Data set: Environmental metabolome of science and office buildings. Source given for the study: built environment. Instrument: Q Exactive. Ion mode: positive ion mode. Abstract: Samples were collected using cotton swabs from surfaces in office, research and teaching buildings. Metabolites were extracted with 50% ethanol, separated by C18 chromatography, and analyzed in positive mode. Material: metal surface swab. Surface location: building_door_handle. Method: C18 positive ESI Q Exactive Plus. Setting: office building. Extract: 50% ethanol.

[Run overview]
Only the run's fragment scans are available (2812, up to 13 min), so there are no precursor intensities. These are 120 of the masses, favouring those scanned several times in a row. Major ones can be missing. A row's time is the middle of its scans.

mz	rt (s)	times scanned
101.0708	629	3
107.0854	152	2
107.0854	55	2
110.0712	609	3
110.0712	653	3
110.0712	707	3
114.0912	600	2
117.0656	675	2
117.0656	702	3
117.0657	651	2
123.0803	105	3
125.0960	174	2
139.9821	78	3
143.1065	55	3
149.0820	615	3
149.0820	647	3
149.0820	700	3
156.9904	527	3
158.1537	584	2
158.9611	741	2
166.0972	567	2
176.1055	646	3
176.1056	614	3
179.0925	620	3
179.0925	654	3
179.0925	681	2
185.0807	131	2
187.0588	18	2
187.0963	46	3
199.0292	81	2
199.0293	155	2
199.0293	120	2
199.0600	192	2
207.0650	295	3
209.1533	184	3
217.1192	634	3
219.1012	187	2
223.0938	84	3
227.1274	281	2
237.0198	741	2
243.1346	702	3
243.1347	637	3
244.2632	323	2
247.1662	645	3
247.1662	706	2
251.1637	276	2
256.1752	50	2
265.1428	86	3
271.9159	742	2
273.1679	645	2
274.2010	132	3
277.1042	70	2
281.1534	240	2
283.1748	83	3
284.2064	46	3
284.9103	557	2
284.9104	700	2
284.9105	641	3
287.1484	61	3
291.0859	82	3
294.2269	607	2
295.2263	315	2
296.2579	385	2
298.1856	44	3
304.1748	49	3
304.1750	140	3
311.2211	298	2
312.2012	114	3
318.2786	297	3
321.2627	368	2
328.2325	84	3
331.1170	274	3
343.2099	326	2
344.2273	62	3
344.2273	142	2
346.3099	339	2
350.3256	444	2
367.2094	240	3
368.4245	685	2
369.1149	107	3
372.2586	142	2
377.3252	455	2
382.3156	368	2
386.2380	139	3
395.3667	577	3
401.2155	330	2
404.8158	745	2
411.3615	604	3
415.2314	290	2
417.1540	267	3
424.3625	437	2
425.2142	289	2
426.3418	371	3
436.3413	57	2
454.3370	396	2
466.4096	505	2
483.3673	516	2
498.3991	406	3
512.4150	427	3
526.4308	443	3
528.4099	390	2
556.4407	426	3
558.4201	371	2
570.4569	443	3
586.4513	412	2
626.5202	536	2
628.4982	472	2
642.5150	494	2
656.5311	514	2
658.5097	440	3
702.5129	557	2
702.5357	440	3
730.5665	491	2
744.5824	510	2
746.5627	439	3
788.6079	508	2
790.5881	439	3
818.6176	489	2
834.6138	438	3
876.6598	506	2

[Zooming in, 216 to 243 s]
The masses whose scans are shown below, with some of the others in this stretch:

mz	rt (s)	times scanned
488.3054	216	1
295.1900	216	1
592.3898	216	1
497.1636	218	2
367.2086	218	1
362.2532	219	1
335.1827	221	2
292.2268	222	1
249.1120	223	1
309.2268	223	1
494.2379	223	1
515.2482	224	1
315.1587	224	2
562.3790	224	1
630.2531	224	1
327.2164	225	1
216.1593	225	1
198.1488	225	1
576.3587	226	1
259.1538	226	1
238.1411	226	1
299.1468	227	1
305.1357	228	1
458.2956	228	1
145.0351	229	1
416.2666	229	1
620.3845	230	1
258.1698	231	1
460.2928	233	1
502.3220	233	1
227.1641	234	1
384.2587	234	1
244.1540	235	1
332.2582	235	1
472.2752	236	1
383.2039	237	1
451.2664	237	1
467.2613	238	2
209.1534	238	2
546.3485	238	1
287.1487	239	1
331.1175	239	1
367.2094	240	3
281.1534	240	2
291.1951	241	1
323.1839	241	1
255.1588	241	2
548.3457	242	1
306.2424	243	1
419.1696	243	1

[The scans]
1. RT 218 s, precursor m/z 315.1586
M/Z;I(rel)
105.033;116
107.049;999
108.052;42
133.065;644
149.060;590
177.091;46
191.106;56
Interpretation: Tentative: Platyphyllonol (C19H22O4, [M+H]+), O=C(CCc1ccc(O)cc1)CC(O)CCc1ccc(O)cc1, or a close isomer. Ambiguous: 1-(3,4-dihydroxyphenyl)-7-(4-hydroxyphenyl)heptan-3-one (O=C(CCCCc1ccc(O)cc1)CCc1ccc(O)c(O)c1) fits too. Compound class: Diarylheptanoids.
Fragment ions:
107.049 C7H7O+
133.065 C9H9O+

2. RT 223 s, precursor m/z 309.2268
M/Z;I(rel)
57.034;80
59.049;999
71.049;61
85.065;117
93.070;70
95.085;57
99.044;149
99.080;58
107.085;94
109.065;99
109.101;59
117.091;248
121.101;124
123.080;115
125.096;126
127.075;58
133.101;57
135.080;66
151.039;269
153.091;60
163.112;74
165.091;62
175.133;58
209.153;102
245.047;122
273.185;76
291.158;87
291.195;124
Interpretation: Likely formula C15H32O6 ([M+H]+, ion C15H33O6+). Likely class: Organooxygen compounds.
Chance of each structure for C15H32O6 [M+H]+:
PPG (5), CC(O)COC(C)COC(C)COC(C)COC(C)CO (0.12)
other (0.88)
Fragment ions:
57.034 C3H5O+
59.049 C3H7O+
71.049 C4H7O+
85.065 C5H9O+
93.070 C7H9+
95.085 C7H11+
99.044 C5H7O2+
99.080 C6H11O+
107.085 C8H11+
109.065 C7H9O+
109.101 C8H13+
117.091 C6H13O2+
121.101 C9H13+
123.080 C8H11O+
125.096 C8H13O+
127.075 C7H11O2+
133.101 C10H13+
135.080 C9H11O+
153.091 C9H13O2+
163.112 C11H15O+
165.091 C10H13O2+
175.133 C9H19O3+
209.153 C13H21O2+

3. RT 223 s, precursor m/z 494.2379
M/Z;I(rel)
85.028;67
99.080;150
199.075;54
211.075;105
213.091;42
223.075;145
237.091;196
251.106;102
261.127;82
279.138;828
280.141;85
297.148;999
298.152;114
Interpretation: Likely formula C25H32O9 ([M+NH4]+, ion C25H36NO9+).
Fragment ions:
85.028 C4H5O2+
99.080 C6H11O+
199.075 C13H11O2+
211.075 C14H11O2+
213.091 C14H13O2+
223.075 C15H11O2+
237.091 C16H13O2+
251.106 C17H15O2+
261.127 C19H17O+
297.148 C19H21O3+

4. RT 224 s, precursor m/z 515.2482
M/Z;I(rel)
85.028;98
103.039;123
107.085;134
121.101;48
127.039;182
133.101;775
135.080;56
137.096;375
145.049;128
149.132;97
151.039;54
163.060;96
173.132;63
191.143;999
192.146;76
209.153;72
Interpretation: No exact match. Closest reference: a known compound, CC1=C(C=CC(C)OC2OC(CO)C(O)C(O)C2OC2OCC(O)(CO)C2O)C(C)(C)CC(=O)C1 ([M+H]+ 503.2487), shifted by +12.0000 (+C). That gives C25H38O11 ([M+H]+). Treat the relationship as a lead only.
Fragment ions:
85.028 C4H5O2+
107.085 C8H11+
121.101 C9H13+
133.101 C10H13+
135.080 C9H11O+
137.096 C9H13O+
145.049 C6H9O4+
149.132 C11H17+
173.132 C13H17+
191.143 C13H19O+
209.153 C13H21O2+

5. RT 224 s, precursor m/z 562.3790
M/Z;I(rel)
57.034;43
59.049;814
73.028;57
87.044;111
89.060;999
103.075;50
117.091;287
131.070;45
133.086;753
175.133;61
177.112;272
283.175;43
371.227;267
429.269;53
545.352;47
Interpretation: Likely formula C25H52O12 ([M+NH4]+, ion C25H56NO12+). Likely class: Organooxygen compounds.
Chance of each structure for C25H52O12 [M+NH4]+:
CC(CO)OCC(C)OCC(C)OCCOCCOCCOCCOCCOCCOCCOCCO (in silico) (0.13)
other (0.87)
Fragment ions:
57.034 C3H5O+
59.049 C3H7O+
73.028 C3H5O2+
87.044 C4H7O2+
89.060 C4H9O2+
103.075 C5H11O2+
117.091 C6H13O2+
131.070 C6H11O3+
133.086 C6H13O3+
175.133 C9H19O3+
177.112 C8H17O4+
283.175 C12H27O7+
371.227 C16H35O9+
429.269 C19H41O10+
545.352 C25H53O12+ (loss of NH3)

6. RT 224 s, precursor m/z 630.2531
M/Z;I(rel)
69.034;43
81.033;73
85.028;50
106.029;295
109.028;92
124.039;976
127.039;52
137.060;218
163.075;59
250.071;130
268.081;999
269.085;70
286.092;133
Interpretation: Ion formula C32H40NO12+; adduct and structure open.
Fragment ions:
69.034 C4H5O+
81.033 C5H5O+
85.028 C4H5O2+
106.029 C6H4NO+
109.028 C6H5O2+
124.039 C6H6NO2+
127.039 C6H7O3+
137.060 C8H9O2+
163.075 C10H11O2+
250.071 C12H12NO5+
268.081 C12H14NO6+
286.092 C12H16NO7+

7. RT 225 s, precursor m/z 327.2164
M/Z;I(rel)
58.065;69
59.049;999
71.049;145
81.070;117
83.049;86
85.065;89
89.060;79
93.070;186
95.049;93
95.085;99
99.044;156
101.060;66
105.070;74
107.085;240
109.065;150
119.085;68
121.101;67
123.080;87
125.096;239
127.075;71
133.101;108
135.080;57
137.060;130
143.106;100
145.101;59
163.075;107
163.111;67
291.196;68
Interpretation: Likely formula C18H30O5 ([M+H]+, ion C18H31O5+).
Fragment ions:
59.049 C3H7O+
71.049 C4H7O+
81.070 C6H9+
83.049 C5H7O+
85.065 C5H9O+
93.070 C7H9+
95.049 C6H7O+
95.085 C7H11+
99.044 C5H7O2+
101.060 C5H9O2+
105.070 C8H9+
107.085 C8H11+
109.065 C7H9O+
119.085 C9H11+
121.101 C9H13+
123.080 C8H11O+
125.096 C8H13O+
127.075 C7H11O2+
133.101 C10H13+
135.080 C9H11O+
137.060 C8H9O2+
143.106 C8H15O2+
145.101 C11H13+
163.075 C10H11O2+
163.111 C11H15O+
291.196 C18H27O3+ (loss of 2 H2O)

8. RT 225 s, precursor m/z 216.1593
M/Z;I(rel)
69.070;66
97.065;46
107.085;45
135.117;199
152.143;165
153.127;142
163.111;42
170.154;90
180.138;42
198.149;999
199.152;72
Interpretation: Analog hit: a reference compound | CCCC(C)CC(CN)CC(=O)O | [M+H]+ | delta +27.9949 | +CO. Formula C11H21NO3, [M+H]+. Treat the relationship as a lead only.
Fragment ions:
69.070 C5H9+
97.065 C6H9O+
107.085 C8H11+
135.117 C10H15+
152.143 C10H18N+ (loss of CH2O2 + H2O)
153.127 C10H17O+ (loss of CH5NO2)
163.111 C11H15O+ (loss of 2 H2O + NH3)
170.154 C10H20NO+ (loss of CH2O2)
180.138 C11H18NO+ (loss of 2 H2O)
198.149 C11H20NO2+ (loss of H2O)

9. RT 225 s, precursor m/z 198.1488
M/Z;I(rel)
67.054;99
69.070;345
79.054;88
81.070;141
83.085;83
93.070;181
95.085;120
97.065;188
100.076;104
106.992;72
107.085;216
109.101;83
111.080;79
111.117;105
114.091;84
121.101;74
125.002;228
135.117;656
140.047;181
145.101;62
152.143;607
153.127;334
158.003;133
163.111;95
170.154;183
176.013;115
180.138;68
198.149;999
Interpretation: Appears at about the same time as scan 8, and the two masses fit one molecule, C11H21NO3, as [M+H]+ there and [M+H-H2O]+ here. The ion is then C11H20NO2+.
Fragment ions:
67.054 C5H7+
69.070 C5H9+
79.054 C6H7+
81.070 C6H9+
83.085 C6H11+
93.070 C7H9+
95.085 C7H11+
97.065 C6H9O+
100.076 C5H10NO+ (loss of C6H10O)
107.085 C8H11+ (loss of C3H9NO2)
109.101 C8H13+ (loss of C3H7NO2)
111.080 C7H11O+ (loss of C4H9NO)
111.117 C8H15+ (loss of C3H5NO2)
114.091 C6H12NO+ (loss of C5H8O)
121.101 C9H13+ (loss of C2H7NO2)
135.117 C10H15+ (loss of CH5NO2)
145.101 C11H13+ (loss of 2 H2O + NH3)
152.143 C10H18N+ (loss of CH2O2)
153.127 C10H17O+ (loss of CH3NO)
163.111 C11H15O+ (loss of H2O + NH3)
170.154 C10H20NO+ (loss of CO)
180.138 C11H18NO+ (loss of H2O)
198.149 C11H20NO2+ precursor

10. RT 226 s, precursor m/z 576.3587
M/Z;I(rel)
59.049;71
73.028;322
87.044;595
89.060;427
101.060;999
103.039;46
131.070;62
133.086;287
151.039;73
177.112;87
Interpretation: Likely formula C25H50O13 ([M+NH4]+, ion C25H54NO13+).
Chance of each structure for C25H50O13 [M+NH4]+:
COC(=O)CCCOCCOCCOCCOCCOCCOCCOCCOCCOCCOCCO (in silico) (0.07)
CCOC(=O)CCOCCOCCOCCOCCOCCOCCOCCOCCOCCOCCO (0.05)
COCCOCCOCCOCCOCCOCCOCCOCCOCCOCCOCCC(=O)OC (0.03)
other (0.85)
Fragment ions:
59.049 C3H7O+
73.028 C3H5O2+
87.044 C4H7O2+
89.060 C4H9O2+
101.060 C5H9O2+
103.039 C4H7O3+
131.070 C6H11O3+
133.086 C6H13O3+
151.039 C8H7O3+
177.112 C8H17O4+

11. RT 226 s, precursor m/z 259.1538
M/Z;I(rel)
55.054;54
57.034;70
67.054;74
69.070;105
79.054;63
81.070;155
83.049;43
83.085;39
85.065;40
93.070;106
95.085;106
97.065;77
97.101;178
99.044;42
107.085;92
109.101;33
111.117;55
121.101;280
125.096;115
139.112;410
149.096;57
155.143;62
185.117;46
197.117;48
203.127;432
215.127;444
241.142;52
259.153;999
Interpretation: Ion formula probably C13H23O5+.
Chance of each structure for C13H22O5 [M+H]+:
10-(oxiran-2-ylmethoxy)-10-oxodecanoic acid, O=C(O)CCCCCCCCC(=O)OCC1CO1 (0.21)
other (0.79)
Fragment ions:
55.054 C4H7+
57.034 C3H5O+
67.054 C5H7+
69.070 C5H9+
79.054 C6H7+
81.070 C6H9+
83.049 C5H7O+
83.085 C6H11+
85.065 C5H9O+
93.070 C7H9+
95.085 C7H11+
97.065 C6H9O+
97.101 C7H13+
99.044 C5H7O2+
107.085 C8H11+
109.101 C8H13+
111.117 C8H15+
121.101 C9H13+
125.096 C8H13O+
139.112 C9H15O+
149.096 C10H13O+
155.143 C10H19O+
185.117 C10H17O3+ (loss of C3H6O2)
197.117 C11H17O3+ (loss of C2H6O2)
203.127 C10H19O4+ (loss of C3H4O)
215.127 C11H19O4+ (loss of C2H4O)
259.153 C13H23O5+ precursor

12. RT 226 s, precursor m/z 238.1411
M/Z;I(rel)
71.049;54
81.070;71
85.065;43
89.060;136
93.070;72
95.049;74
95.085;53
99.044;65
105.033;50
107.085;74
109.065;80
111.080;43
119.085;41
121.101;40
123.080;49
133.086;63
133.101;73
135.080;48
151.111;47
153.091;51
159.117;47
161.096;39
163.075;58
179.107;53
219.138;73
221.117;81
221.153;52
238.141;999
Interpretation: Elutes with scan 8, and the two masses fit one molecule, C11H21NO3, as [M+H]+ there and [M+Na]+ here. So this ion is probably C11H21NNaO3+.
Fragment ions:
71.049 C4H7O+
81.070 C6H9+
85.065 C5H9O+
93.070 C7H9+
95.049 C6H7O+
95.085 C7H11+
99.044 C5H7O2+
105.033 C7H5O+
107.085 C8H11+
109.065 C7H9O+
111.080 C7H11O+
119.085 C9H11+
121.101 C9H13+
123.080 C8H11O+
133.101 C10H13+
135.080 C9H11O+
151.111 C10H15O+
153.091 C9H13O2+
161.096 C11H13O+
179.107 C11H15O2+
238.141 C11H21NNaO3+ precursor

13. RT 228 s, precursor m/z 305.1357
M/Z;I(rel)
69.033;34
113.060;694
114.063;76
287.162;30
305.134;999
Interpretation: Small ions: 113.060 C6H9O2+. Tentative formulas, best first: C15H22NaO5+ 0.19.

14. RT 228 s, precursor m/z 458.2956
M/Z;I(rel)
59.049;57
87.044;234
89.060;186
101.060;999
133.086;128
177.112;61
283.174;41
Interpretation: Likely formula C20H40O10 ([M+NH4]+, ion C20H44NO10+).
Fragment ions:
59.049 C3H7O+
87.044 C4H7O2+
89.060 C4H9O2+
101.060 C5H9O2+
133.086 C6H13O3+
177.112 C8H17O4+
283.174 C12H27O7+

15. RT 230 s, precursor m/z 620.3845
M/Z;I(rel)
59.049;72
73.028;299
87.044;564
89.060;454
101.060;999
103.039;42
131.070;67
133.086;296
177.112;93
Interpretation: Likely formula C27H54O14 ([M+NH4]+, ion C27H58NO14+).
Chance of each structure for C27H54O14 [M+NH4]+:
CCOC(=O)CCOCCOCCOCCOCCOCCOCCOCCOCCOCCOCCOCCO (0.51)
CCC(=O)OCCOCCOCCOCCOCCOCCOCCOCCOCCOCCOCCOCCO (in silico) (0.03)
other (0.46)
Fragment ions:
59.049 C3H7O+
73.028 C3H5O2+
87.044 C4H7O2+
89.060 C4H9O2+
101.060 C5H9O2+
103.039 C4H7O3+
131.070 C6H11O3+
133.086 C6H13O3+
177.112 C8H17O4+

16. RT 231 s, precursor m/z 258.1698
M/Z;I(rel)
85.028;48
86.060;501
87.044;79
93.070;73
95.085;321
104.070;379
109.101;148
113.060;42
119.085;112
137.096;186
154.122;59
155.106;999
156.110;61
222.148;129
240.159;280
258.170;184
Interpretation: Likely formula C13H23NO4 ([M+H]+, ion C13H24NO4+).
Fragment ions:
85.028 C4H5O2+
86.060 C4H8NO+
87.044 C4H7O2+
93.070 C7H9+
95.085 C7H11+
104.070 C4H10NO2+
109.101 C8H13+
113.060 C6H9O2+
119.085 C9H11+
137.096 C9H13O+
154.122 C9H16NO+
155.106 C9H15O2+
222.148 C13H20NO2+ (loss of 2 H2O)
240.159 C13H22NO3+ (loss of H2O)
258.170 C13H24NO4+ precursor

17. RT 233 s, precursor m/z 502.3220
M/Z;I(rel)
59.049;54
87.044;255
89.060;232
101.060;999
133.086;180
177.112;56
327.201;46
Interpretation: Likely formula C22H44O11 ([M+NH4]+, ion C22H48NO11+).
Chance of each structure for C22H44O11 [M+NH4]+:
CCOC(=O)CCOCCOCCOCCOCCOCCOCCOCCOCCOC (0.09)
COCCOCCOCCOCCOCCOCCOCCOCCOCCCC(=O)OC (in silico) (0.03)
other (0.88)
Fragment ions:
59.049 C3H7O+
87.044 C4H7O2+
89.060 C4H9O2+
101.060 C5H9O2+
133.086 C6H13O3+
177.112 C8H17O4+
327.201 C14H31O8+

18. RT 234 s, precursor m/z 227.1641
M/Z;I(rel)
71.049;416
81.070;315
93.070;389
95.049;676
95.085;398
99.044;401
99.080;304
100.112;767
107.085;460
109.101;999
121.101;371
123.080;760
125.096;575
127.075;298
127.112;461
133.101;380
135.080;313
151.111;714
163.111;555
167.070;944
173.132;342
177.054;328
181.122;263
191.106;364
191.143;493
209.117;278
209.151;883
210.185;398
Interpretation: Likely formula C13H22O3 ([M+H]+, ion C13H23O3+).
Fragment ions:
71.049 C4H7O+
81.070 C6H9+
93.070 C7H9+
95.049 C6H7O+
95.085 C7H11+
99.044 C5H7O2+
99.080 C6H11O+
107.085 C8H11+
109.101 C8H13+
121.101 C9H13+
123.080 C8H11O+
125.096 C8H13O+
127.075 C7H11O2+
127.112 C8H15O+
133.101 C10H13+
151.111 C10H15O+ (loss of C3H8O2)
163.111 C11H15O+
173.132 C13H17+ (loss of 3 H2O)
181.122 C11H17O2+ (loss of C2H6O)
191.143 C13H19O+ (loss of 2 H2O)

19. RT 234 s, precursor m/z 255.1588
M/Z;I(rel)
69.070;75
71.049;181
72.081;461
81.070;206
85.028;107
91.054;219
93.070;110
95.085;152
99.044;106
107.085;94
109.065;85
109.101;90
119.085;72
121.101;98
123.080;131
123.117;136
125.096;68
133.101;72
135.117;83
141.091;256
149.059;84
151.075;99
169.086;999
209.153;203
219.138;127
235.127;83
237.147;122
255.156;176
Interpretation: Ion formula C14H23O4+; adduct and structure open. Possibly formed in the source.
Fragment ions:
69.070 C5H9+
71.049 C4H7O+
81.070 C6H9+
85.028 C4H5O2+
91.054 C7H7+
93.070 C7H9+
95.085 C7H11+
99.044 C5H7O2+
107.085 C8H11+
109.065 C7H9O+
109.101 C8H13+
119.085 C9H11+
121.101 C9H13+
123.080 C8H11O+
123.117 C9H15+
125.096 C8H13O+
133.101 C10H13+
135.117 C10H15+
141.091 C8H13O2+
151.075 C9H11O2+
169.086 C9H13O3+ (loss of C5H10O)
209.153 C13H21O2+ (loss of CH2O2)
219.138 C14H19O2+ (loss of 2 H2O)
255.156 C14H23O4+ precursor

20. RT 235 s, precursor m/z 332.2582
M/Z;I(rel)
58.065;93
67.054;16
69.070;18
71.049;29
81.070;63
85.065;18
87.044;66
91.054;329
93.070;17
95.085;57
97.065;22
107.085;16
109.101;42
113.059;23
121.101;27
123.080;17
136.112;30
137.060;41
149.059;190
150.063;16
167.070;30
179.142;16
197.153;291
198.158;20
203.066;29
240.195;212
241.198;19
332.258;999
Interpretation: Ion formula probably C21H34NO2+.
Fragment ions:
58.065 C3H8N+
67.054 C5H7+
69.070 C5H9+
71.049 C4H7O+
81.070 C6H9+
85.065 C5H9O+
87.044 C4H7O2+
91.054 C7H7+
93.070 C7H9+
95.085 C7H11+
97.065 C6H9O+
107.085 C8H11+
109.101 C8H13+
113.059 C6H9O2+
121.101 C9H13+
123.080 C8H11O+
136.112 C9H14N+
137.060 C8H9O2+
149.059 C9H9O2+
179.142 C12H19O+
197.153 C12H21O2+
240.195 C14H26NO2+ (loss of C7H8)
332.258 C21H34NO2+ precursor

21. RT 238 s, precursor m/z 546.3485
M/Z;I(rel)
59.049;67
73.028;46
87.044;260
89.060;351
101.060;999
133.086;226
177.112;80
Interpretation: Small ions: 133.086 C6H13O3+, 101.060 C5H9O2+, 89.060 C4H9O2+, 87.044 C4H7O2+, 59.049 C3H7O+. Commonly read as 133.086 (polyethylene glycol unit), 89.060 (polyethylene glycol unit), though other structures fit. Tentative formulas, best first: C24H52NO12+ 0.22.

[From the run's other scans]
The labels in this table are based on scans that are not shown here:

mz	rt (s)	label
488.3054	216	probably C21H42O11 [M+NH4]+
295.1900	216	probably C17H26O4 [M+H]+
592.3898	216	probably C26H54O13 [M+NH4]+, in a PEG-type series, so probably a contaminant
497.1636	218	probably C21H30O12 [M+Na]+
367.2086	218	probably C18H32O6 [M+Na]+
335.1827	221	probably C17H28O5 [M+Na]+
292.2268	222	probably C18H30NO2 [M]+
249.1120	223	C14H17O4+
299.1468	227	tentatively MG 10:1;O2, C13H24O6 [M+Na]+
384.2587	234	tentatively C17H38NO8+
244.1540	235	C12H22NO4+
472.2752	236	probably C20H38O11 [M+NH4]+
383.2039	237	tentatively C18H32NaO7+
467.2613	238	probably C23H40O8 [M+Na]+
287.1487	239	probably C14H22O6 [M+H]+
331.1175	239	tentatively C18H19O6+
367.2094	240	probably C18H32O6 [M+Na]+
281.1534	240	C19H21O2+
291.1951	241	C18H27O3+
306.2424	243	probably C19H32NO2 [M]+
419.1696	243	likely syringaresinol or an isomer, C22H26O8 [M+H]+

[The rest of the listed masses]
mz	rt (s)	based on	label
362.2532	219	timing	probably [M+NH4]+ of the molecule that gives 367.2086 (C18H32O6)
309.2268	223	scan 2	probably C15H32O6 [M+H]+
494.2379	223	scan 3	probably C25H32O9 [M+NH4]+
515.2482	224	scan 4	probably C25H38O11 [M+H]+
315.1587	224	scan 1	tentatively Platyphyllonol or an isomer, C19H22O4 [M+H]+
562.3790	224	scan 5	probably C25H52O12 [M+NH4]+
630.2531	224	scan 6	C32H40NO12+
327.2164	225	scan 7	probably C18H30O5 [M+H]+
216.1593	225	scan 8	probably C11H21NO3 [M+H]+
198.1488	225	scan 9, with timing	probably [M+H-H2O]+ of the molecule that gives 216.1593 (C11H21NO3)
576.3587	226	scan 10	probably C25H50O13 [M+NH4]+
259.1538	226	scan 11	tentatively C13H23O5+
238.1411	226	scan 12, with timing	probably [M+Na]+ of the molecule that gives 216.1593 (C11H21NO3)
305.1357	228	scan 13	not assigned
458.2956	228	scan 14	probably C20H40O10 [M+NH4]+
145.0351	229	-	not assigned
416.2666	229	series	likely an ethoxylated polymer, in a series 44.026 Da apart in neutral mass
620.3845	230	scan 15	probably C27H54O14 [M+NH4]+
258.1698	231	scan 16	probably C13H23NO4 [M+H]+
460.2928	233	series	likely an ethoxylated polymer, in a series 44.026 Da apart in neutral mass
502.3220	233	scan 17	probably C22H44O11 [M+NH4]+
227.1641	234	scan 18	probably C13H22O3 [M+H]+
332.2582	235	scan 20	tentatively C21H34NO2+
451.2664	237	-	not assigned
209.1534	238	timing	probably [M+H-H2O]+ of the molecule that gives 227.1641 (C13H22O3)
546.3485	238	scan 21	not assigned
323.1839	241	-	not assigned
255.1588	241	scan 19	C14H23O4+
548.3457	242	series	likely an ethoxylated polymer, in a series 44.026 Da apart in neutral mass

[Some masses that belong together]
- At 218 s, 2 masses probably come from one molecule, C18H32O6: 367.2086 [M+Na]+ and 362.2532 [M+NH4]+.
- At 225 s, 3 masses probably come from one molecule, C11H21NO3: 216.1593 [M+H]+, 238.1411 [M+Na]+ and 198.1488 [M+H-H2O]+.
- At 234 s, 2 masses probably come from one molecule, C13H22O3: 227.1641 [M+H]+ and 209.1534 [M+H-H2O]+.